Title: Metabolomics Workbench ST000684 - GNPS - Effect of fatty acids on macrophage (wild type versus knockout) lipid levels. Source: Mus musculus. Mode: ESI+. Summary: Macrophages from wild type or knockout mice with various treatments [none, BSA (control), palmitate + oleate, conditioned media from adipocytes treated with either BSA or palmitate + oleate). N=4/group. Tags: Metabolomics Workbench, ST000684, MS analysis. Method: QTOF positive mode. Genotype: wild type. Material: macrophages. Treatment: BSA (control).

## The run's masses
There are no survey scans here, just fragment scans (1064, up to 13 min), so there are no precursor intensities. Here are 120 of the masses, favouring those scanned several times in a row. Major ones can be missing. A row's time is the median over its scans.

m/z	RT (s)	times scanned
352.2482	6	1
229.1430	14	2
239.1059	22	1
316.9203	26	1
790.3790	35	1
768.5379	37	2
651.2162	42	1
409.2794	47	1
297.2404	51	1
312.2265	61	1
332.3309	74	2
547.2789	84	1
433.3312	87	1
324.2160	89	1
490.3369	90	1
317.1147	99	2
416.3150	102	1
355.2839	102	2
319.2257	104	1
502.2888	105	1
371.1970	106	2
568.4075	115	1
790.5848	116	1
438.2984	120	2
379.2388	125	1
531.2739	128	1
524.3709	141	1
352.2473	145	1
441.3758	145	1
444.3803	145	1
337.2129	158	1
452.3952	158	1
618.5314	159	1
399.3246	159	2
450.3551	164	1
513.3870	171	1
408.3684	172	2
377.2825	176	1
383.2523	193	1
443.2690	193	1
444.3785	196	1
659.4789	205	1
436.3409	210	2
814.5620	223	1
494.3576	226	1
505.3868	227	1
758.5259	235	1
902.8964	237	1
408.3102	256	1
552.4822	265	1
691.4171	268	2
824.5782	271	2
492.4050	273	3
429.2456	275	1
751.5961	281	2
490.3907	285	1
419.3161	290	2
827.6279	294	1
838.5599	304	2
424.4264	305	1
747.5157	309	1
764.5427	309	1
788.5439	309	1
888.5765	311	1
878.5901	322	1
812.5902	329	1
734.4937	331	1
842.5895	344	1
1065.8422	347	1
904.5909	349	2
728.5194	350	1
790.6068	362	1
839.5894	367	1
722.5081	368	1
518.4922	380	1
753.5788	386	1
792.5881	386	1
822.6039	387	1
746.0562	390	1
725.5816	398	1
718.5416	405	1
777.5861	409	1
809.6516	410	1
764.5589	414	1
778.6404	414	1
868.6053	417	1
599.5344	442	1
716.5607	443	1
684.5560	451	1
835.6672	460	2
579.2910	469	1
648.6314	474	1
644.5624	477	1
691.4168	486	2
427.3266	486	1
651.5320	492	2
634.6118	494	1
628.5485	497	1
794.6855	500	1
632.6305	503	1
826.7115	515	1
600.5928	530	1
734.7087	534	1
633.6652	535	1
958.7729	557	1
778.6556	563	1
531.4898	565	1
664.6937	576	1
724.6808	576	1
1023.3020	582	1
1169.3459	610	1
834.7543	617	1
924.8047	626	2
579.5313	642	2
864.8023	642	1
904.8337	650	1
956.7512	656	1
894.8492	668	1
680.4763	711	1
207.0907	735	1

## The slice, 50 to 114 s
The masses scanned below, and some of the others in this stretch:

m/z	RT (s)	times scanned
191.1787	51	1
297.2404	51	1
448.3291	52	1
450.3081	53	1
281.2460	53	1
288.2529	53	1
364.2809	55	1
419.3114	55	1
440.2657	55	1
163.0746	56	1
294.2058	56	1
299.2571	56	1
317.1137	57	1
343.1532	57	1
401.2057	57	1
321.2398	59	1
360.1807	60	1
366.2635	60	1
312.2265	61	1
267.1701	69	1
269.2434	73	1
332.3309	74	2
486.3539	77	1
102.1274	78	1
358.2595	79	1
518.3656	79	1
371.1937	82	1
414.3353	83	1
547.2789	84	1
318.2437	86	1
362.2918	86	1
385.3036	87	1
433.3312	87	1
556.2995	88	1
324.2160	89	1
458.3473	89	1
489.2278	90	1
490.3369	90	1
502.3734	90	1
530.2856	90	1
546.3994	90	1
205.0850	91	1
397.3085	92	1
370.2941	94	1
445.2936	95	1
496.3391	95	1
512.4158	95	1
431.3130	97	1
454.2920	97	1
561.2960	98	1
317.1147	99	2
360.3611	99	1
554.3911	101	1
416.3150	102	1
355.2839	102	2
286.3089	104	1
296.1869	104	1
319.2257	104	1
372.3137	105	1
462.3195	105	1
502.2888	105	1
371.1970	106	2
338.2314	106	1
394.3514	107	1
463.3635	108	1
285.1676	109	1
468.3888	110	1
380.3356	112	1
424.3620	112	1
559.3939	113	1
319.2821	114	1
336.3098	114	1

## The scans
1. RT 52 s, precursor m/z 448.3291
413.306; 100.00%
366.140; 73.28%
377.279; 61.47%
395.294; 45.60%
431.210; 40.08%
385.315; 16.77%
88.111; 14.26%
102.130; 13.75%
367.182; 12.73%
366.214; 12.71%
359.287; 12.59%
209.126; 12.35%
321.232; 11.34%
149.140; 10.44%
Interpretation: Small ions: 88.111 C5H14N+.

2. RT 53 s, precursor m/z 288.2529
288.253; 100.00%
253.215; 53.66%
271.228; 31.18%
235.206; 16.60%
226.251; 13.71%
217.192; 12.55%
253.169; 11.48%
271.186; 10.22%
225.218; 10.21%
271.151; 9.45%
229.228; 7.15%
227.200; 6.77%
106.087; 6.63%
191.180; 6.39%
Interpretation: Ion C16H34NO3+, likely [M+NH4]+ of C16H30O3; structure open.
Assigned peaks: 288.253 = precursor | 271.228 = C16H31O3+ (NH3 lost) | 253.215 = C16H29O2+ (H2O + NH3 lost) | 235.206 = C16H27O+ (2 H2O + NH3 lost) | 227.200 = C14H27O2+ (C2H7NO lost) | 191.180 = C14H23+
Ranked candidates for C16H30O3 [M+NH4]+: 8-Oxohexadecanoic acid, CCCCCCCCC(=O)CCCCCCC(=O)O: 0.23 | 9-Oxohexadecanoic acid, CCCCCCCC(=O)CCCCCCCC(=O)O: 0.05 | 11-Oxohexadecanoic acid, CCCCCC(=O)CCCCCCCCCC(=O)O: 0.04 | 10-keto palmitic acid, CCCCCCC(=O)CCCCCCCCC(=O)O: 0.04 | 7-Keto palmitic acid, CCCCCCCCCC(=O)CCCCCC(=O)O: 0.03 | something else: 0.61

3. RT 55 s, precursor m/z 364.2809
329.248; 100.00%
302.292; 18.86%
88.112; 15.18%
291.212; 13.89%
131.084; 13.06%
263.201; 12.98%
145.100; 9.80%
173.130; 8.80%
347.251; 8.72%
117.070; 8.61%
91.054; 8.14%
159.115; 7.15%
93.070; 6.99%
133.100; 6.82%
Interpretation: Small ions: 145.100 C11H13+, 133.100 C10H13+, 131.084 C10H11+, 117.070 C9H9+, 93.070 C7H9+, 91.054 C7H7+, 88.112 C5H14N+.

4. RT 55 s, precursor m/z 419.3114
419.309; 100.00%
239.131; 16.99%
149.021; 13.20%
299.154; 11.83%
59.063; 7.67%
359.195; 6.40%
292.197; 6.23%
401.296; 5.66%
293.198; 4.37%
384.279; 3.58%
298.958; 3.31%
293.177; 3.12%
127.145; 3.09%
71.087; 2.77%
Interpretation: Unassigned.

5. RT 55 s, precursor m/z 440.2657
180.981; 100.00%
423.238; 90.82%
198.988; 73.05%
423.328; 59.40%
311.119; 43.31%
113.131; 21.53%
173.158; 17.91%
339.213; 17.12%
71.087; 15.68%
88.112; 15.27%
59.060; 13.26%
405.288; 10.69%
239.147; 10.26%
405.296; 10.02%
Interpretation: Best ion formula, uncertain: C20H42NO7S+. This scan alone may not settle the call.

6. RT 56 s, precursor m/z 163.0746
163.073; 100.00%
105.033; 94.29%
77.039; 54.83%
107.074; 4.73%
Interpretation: Formula candidates: C10H11O2+, score 0.56. Under C10H11O2+: fragments: 105.033 C7H5O+, 77.039 C6H5+.

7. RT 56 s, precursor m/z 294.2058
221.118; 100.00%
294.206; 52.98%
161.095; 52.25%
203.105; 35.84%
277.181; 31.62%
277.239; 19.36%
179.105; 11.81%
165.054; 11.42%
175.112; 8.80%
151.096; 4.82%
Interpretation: Composition C17H28NO3+; not identified further.
Assigned peaks: 294.206 = precursor | 277.181 = C17H25O3+ (NH3 lost) | 221.118 = C13H17O3+ (C4H11N lost) | 179.105 = C11H15O2+ | 165.054 = C9H9O3+ | 161.095 = C11H13O+

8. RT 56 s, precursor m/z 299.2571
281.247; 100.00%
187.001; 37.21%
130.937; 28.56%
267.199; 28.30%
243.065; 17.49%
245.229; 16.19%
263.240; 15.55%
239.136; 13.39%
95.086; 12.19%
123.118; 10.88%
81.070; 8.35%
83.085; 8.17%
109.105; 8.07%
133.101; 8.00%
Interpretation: Composition C18H35O3+; not identified further. This scan alone may not settle the call.

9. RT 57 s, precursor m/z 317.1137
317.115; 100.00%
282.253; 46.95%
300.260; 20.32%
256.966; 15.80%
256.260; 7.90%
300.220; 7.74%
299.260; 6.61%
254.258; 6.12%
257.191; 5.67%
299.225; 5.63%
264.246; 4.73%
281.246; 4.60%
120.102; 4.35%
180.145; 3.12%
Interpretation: Small ions: 120.102 C5H14NO2+.

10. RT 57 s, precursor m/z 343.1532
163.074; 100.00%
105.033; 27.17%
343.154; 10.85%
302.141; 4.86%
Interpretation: [M+H]+ of C20H22O5; best candidate, uncertain: Di(propylene glycol) dibenzoate, CC(COCC(C)OC(=O)c1ccccc1)OC(=O)c1ccccc1. Class: Benzene and substituted derivatives.
Assigned peaks: 343.154 = precursor | 163.074 = C10H11O2+ | 105.033 = C7H5O+
Ranked candidates for C20H22O5 [M+H]+: Di(propylene glycol) dibenzoate, CC(COCC(C)OC(=O)c1ccccc1)OC(=O)c1ccccc1: 0.69 | 2-(2-benzoyloxypropoxy)propyl benzoate, CC(COC(=O)c1ccccc1)OCC(C)OC(=O)c1ccccc1: 0.09 | 3-(3-benzoyloxypropoxy)propyl benzoate, O=C(OCCCOCCCOC(=O)c1ccccc1)c1ccccc1: 0.08 | 2-(1-benzoyloxypropan-2-yloxy)propyl benzoate, CC(COC(=O)c1ccccc1)OC(C)COC(=O)c1ccccc1: 0.08 | something else: 0.06

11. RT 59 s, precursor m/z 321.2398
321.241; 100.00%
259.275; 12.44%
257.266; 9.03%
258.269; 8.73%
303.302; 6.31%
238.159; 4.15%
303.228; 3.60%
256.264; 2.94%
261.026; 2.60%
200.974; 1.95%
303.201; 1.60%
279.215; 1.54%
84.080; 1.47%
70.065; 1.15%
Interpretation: Precursor loses H2O to 303.228. Small ions: 84.080 C5H10N+, 70.065 C4H8N+.

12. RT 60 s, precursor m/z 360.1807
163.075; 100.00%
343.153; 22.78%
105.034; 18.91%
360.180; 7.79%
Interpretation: Comes out with scan 10, and together they fit one molecule, C20H22O5, as [M+H]+ there and [M+NH4]+ here. Tentatively Di(propylene glycol) dibenzoate, CC(COCC(C)OC(=O)c1ccccc1)OC(=O)c1ccccc1 or a related isomer (C20H22O5, [M+NH4]+).
Assigned peaks: 360.180 = precursor | 343.153 = C20H23O5+ (NH3 lost) | 163.075 = C10H11O2+ | 105.034 = C7H5O+
Ranked candidates for C20H22O5 [M+NH4]+: Di(propylene glycol) dibenzoate, CC(COCC(C)OC(=O)c1ccccc1)OC(=O)c1ccccc1: 0.40 | 3-(3-benzoyloxypropoxy)propyl benzoate, O=C(OCCCOCCCOC(=O)c1ccccc1)c1ccccc1: 0.08 | 2-(2-benzoyloxypropoxy)propyl benzoate, CC(COC(=O)c1ccccc1)OCC(C)OC(=O)c1ccccc1: 0.04 | 2-(1-benzoyloxypropan-2-yloxy)propyl benzoate, CC(COC(=O)c1ccccc1)OC(C)COC(=O)c1ccccc1: 0.03 | something else: 0.45

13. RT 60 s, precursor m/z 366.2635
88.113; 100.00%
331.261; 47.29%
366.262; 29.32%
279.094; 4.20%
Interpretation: Best ion formula, uncertain: C21H36NO4+. This scan alone may not settle the call.
Assigned peaks: 366.262 = precursor | 88.113 = C5H14N+

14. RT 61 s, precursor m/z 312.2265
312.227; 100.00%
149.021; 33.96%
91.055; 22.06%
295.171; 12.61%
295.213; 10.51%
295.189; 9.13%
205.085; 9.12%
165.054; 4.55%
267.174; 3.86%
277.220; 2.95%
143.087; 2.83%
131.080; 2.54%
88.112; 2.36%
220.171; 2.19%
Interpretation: Small ions: 91.055 C7H7+, 88.112 C5H14N+. Possible markers: 91.055 (benzyl or tropylium).

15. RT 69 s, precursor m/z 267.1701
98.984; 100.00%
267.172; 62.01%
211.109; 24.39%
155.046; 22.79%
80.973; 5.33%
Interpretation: Best structure, with high confidence: Tributyl phosphate, CCCCOP(=O)(OCCCC)OCCCC (C12H27O4P, [M+H]+). Class: Organic phosphoric acids and derivatives.
Assigned peaks: 267.172 = precursor | 211.109 = C8H20O4P+ (C4H8 lost) | 155.046 = C4H12O4P+ | 98.984 = H4O4P+ | 80.973 = H2O3P+
Ranked candidates for C12H27O4P [M+H]+: Tributyl phosphate, CCCCOP(=O)(OCCCC)OCCCC: 0.92 | something else: 0.08

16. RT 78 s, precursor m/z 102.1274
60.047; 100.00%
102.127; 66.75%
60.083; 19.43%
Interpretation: Best ion formula, uncertain: C6H16N+.

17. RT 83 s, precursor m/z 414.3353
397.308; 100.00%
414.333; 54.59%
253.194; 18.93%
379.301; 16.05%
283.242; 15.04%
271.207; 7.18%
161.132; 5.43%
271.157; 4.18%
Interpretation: Composition C27H44NO2+; not identified further.
Assigned peaks: 414.333 = precursor | 397.308 = C27H41O2+ (NH3 lost) | 379.301 = C27H39O+ (H2O + NH3 lost) | 283.242 = C21H31+ | 253.194 = C19H25+ | 161.132 = C12H17+

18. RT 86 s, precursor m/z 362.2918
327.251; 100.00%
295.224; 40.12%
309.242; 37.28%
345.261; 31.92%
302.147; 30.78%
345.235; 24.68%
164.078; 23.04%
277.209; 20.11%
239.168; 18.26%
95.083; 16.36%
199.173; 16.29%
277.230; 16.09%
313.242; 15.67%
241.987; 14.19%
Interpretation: Unknown.

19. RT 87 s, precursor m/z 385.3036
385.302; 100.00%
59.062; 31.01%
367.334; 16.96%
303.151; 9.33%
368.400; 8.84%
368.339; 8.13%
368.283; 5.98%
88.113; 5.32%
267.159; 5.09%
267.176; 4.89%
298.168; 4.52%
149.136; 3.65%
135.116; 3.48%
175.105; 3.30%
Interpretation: Small ions: 135.116 C10H15+.

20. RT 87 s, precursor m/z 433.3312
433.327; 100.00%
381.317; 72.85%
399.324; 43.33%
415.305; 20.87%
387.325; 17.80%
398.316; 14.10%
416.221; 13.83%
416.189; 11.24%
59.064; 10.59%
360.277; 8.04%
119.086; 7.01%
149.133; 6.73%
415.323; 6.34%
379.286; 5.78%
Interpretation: Precursor loses CH2O2 to 387.325. Small ions: 149.133 C11H17+, 119.086 C9H11+.

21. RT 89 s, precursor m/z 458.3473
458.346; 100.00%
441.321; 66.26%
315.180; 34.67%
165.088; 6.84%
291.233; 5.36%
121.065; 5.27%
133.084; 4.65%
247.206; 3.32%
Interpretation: Ion C25H48NO6+, likely [M+NH4]+ of C25H44O6; structure open. Class: Benzene and substituted derivatives.
Assigned peaks: 458.346 = precursor | 441.321 = C25H45O6+ (NH3 lost) | 315.180 = C16H27O6+ | 247.206 = C17H27O+ | 121.065 = C8H9O+
Ranked candidates for C25H44O6 [M+NH4]+: CCCCCCC(C)(C)c1ccc(OCCOCCOCCOCCOCCO)cc1: 0.50 | CCCCCCCCCc1ccc(OCCOCCOCCOCCOCCO)cc1: 0.06 | CCC(C)CCC(CC)c1ccc(OCCOCCOCCOCCOCCO)cc1: 0.04 | CCCCCC(C)(CC)c1ccc(OCCOCCOCCOCCOCCO)cc1: 0.04 | something else: 0.36

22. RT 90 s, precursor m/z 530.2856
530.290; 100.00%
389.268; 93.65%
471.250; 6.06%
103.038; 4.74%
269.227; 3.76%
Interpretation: Composition C26H45NO8P+; not identified further. Class: Glycerophospholipids.
Assigned peaks: 530.290 = precursor | 471.250 = C24H40O7P+ (C2H5NO lost) | 389.268 = C24H37O4+ | 269.227 = C20H29+ | 103.038 = C4H7O3+

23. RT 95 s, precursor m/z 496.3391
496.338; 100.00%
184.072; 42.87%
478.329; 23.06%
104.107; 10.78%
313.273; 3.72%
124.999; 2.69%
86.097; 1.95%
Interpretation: LPC 16:0, C24H50NO7P, [M+H]+; lysophosphatidylcholine by its class-specific fragments.
Assigned peaks: 496.338 = precursor | 478.329 = C24H49NO6P+ (H2O lost) | 313.273 = C19H37O3+ | 184.072 = C5H15NO4P+ | 124.999 = C2H6O4P+ | 104.107 = C5H14NO+ | 86.097 = C5H12N+

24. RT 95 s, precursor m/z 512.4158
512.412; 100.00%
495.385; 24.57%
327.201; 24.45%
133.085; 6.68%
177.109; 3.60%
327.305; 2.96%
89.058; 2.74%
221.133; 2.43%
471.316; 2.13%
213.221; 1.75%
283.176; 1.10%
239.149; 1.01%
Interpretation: Ion C26H58NO8+, likely [M+NH4]+ of C26H54O8; structure open. Class: Organooxygen compounds.
Assigned peaks: 512.412 = precursor | 495.385 = C26H55O8+ (NH3 lost) | 327.201 = C14H31O8+ | 283.176 = C12H27O7+ | 239.149 = C10H23O6+ | 213.221 = C14H29O+ | 133.085 = C6H13O3+
Ranked candidates for C26H54O8 [M+NH4]+: Dodecylheptaglycol, CCCCCCCCCCCCOCCOCCOCCOCCOCCOCCOCCO: 0.18 | CCCCCCCCCCC(C)OCCOCCOCCOCCOCCOCCOCCO (in silico): 0.07 | CCCCCCCC(CCCC)OCCOCCOCCOCCOCCOCCOCCO: 0.06 | something else: 0.69

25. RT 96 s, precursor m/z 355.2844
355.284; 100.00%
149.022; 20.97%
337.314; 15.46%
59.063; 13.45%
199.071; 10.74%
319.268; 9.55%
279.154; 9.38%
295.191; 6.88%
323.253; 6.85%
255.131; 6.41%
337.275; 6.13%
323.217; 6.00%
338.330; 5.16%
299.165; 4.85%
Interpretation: Best ion formula, uncertain: C21H39O4+.

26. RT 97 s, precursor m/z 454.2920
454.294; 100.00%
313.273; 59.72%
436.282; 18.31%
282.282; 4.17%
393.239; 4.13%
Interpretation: Fragments are those of a lysophosphatidylethanolamine. Mass fits LPE 16:0, C21H44NO7P, as [M+H]+.
Assigned peaks: 454.294 = precursor | 436.282 = C21H43NO6P+ (H2O lost) | 393.239 = C19H38O6P+ (C2H7NO lost) | 313.273 = C19H37O3+

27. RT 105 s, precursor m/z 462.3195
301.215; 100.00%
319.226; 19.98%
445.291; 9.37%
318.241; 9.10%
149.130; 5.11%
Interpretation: Composition C27H44NO5+; not identified further.
Assigned peaks: 319.226 = C20H31O3+ | 318.241 = C20H32NO2+ | 301.215 = C20H29O2+

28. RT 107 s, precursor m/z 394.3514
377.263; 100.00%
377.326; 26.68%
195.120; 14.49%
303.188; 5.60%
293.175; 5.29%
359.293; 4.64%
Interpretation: Best ion formula, uncertain: C21H48NO5+. This scan alone may not settle the call. Some main peaks are unassigned, so the spectrum may be mixed.

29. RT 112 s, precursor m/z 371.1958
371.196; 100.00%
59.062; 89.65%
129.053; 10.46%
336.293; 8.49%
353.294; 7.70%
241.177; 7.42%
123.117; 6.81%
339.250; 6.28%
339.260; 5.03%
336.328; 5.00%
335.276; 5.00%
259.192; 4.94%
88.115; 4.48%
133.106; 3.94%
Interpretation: Best ion formula, uncertain: C21H27N2O4+. The call may need more than this one scan.

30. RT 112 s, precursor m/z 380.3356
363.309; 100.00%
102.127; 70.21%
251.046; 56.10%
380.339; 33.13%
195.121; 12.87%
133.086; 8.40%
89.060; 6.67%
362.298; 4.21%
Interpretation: Composition C20H46NO5+; not identified further. Class: Organooxygen compounds.
Assigned peaks: 380.339 = precursor | 363.309 = C20H43O5+ (NH3 lost)

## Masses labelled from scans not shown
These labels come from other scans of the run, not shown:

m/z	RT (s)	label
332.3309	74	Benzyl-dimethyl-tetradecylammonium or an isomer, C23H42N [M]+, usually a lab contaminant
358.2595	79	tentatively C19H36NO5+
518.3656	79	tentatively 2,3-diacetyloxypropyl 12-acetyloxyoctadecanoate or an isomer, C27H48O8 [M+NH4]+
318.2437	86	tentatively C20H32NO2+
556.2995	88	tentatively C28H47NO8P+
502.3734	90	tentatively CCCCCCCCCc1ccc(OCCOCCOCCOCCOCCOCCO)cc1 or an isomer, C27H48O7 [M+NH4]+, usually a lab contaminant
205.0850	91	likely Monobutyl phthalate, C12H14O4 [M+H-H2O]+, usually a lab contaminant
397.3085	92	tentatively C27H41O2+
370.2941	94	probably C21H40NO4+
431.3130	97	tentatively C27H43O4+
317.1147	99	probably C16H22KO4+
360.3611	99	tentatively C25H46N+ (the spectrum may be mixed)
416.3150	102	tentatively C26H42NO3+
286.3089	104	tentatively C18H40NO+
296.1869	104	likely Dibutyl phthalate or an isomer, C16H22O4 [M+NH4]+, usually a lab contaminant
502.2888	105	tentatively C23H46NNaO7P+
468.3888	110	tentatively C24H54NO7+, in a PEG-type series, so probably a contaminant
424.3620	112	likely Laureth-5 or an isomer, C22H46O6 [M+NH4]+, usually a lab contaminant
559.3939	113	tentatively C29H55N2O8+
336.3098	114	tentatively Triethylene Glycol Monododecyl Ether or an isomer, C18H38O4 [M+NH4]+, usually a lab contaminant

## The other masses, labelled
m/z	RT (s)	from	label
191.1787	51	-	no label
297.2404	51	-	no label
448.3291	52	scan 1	no label
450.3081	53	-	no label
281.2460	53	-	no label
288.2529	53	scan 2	probably C16H30O3 [M+NH4]+
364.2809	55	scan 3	no label
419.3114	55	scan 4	no label
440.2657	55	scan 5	tentatively C20H42NO7S+
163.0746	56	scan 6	no label
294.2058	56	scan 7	C17H28NO3+
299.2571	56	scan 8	probably C18H35O3+
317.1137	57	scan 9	no label
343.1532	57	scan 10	tentatively Di(propylene glycol) dibenzoate, C20H22O5 [M+H]+, usually a lab contaminant
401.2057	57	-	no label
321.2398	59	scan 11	no label
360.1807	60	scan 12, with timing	probably [M+NH4]+ of the molecule that gives 343.1532 (tentatively Di(propylene glycol) dibenzoate), usually a lab contaminant
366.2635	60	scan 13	tentatively C21H36NO4+
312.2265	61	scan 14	no label
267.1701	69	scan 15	Tributyl phosphate, C12H27O4P [M+H]+, usually a lab contaminant
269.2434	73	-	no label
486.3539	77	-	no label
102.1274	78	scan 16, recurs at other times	tentatively C6H16N+ (perhaps background, or a peak's tail)
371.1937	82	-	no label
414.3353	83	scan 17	C27H44NO2+
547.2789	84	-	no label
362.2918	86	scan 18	no label
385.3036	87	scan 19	no label
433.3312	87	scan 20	no label
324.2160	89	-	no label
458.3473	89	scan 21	probably C25H44O6 [M+NH4]+
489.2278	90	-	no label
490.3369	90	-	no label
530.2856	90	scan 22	C26H45NO8P+
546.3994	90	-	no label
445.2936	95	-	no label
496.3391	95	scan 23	LPC 16:0, C24H50NO7P [M+H]+
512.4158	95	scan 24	probably C26H54O8 [M+NH4]+, in a PEG-type series, so probably a contaminant
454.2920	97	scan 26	LPE 16:0, C21H44NO7P [M+H]+
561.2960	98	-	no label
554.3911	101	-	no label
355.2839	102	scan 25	tentatively C21H39O4+
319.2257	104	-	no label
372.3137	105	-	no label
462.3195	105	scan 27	C27H44NO5+
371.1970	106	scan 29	tentatively C21H27N2O4+
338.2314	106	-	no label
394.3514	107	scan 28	tentatively C21H48NO5+ (the spectrum may be mixed)
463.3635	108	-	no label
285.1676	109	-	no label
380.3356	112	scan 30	C20H46NO5+, in a PEG-type series, so probably a contaminant
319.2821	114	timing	probably [M+H]+ of the molecule that gives 336.3098 (tentatively Triethylene Glycol Monododecyl Ether or an isomer), usually a lab contaminant

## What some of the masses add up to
- At 57 s, 2 masses probably come from one molecule, tentatively Di(propylene glycol) dibenzoate (C20H22O5), usually a lab contaminant: 343.1532 [M+H]+ and 360.1807 [M+NH4]+.
- At 114 s, 2 masses probably come from one molecule, tentatively Triethylene Glycol Monododecyl Ether or an isomer (C18H38O4), usually a lab contaminant: 336.3098 [M+NH4]+ and 319.2821 [M+H]+.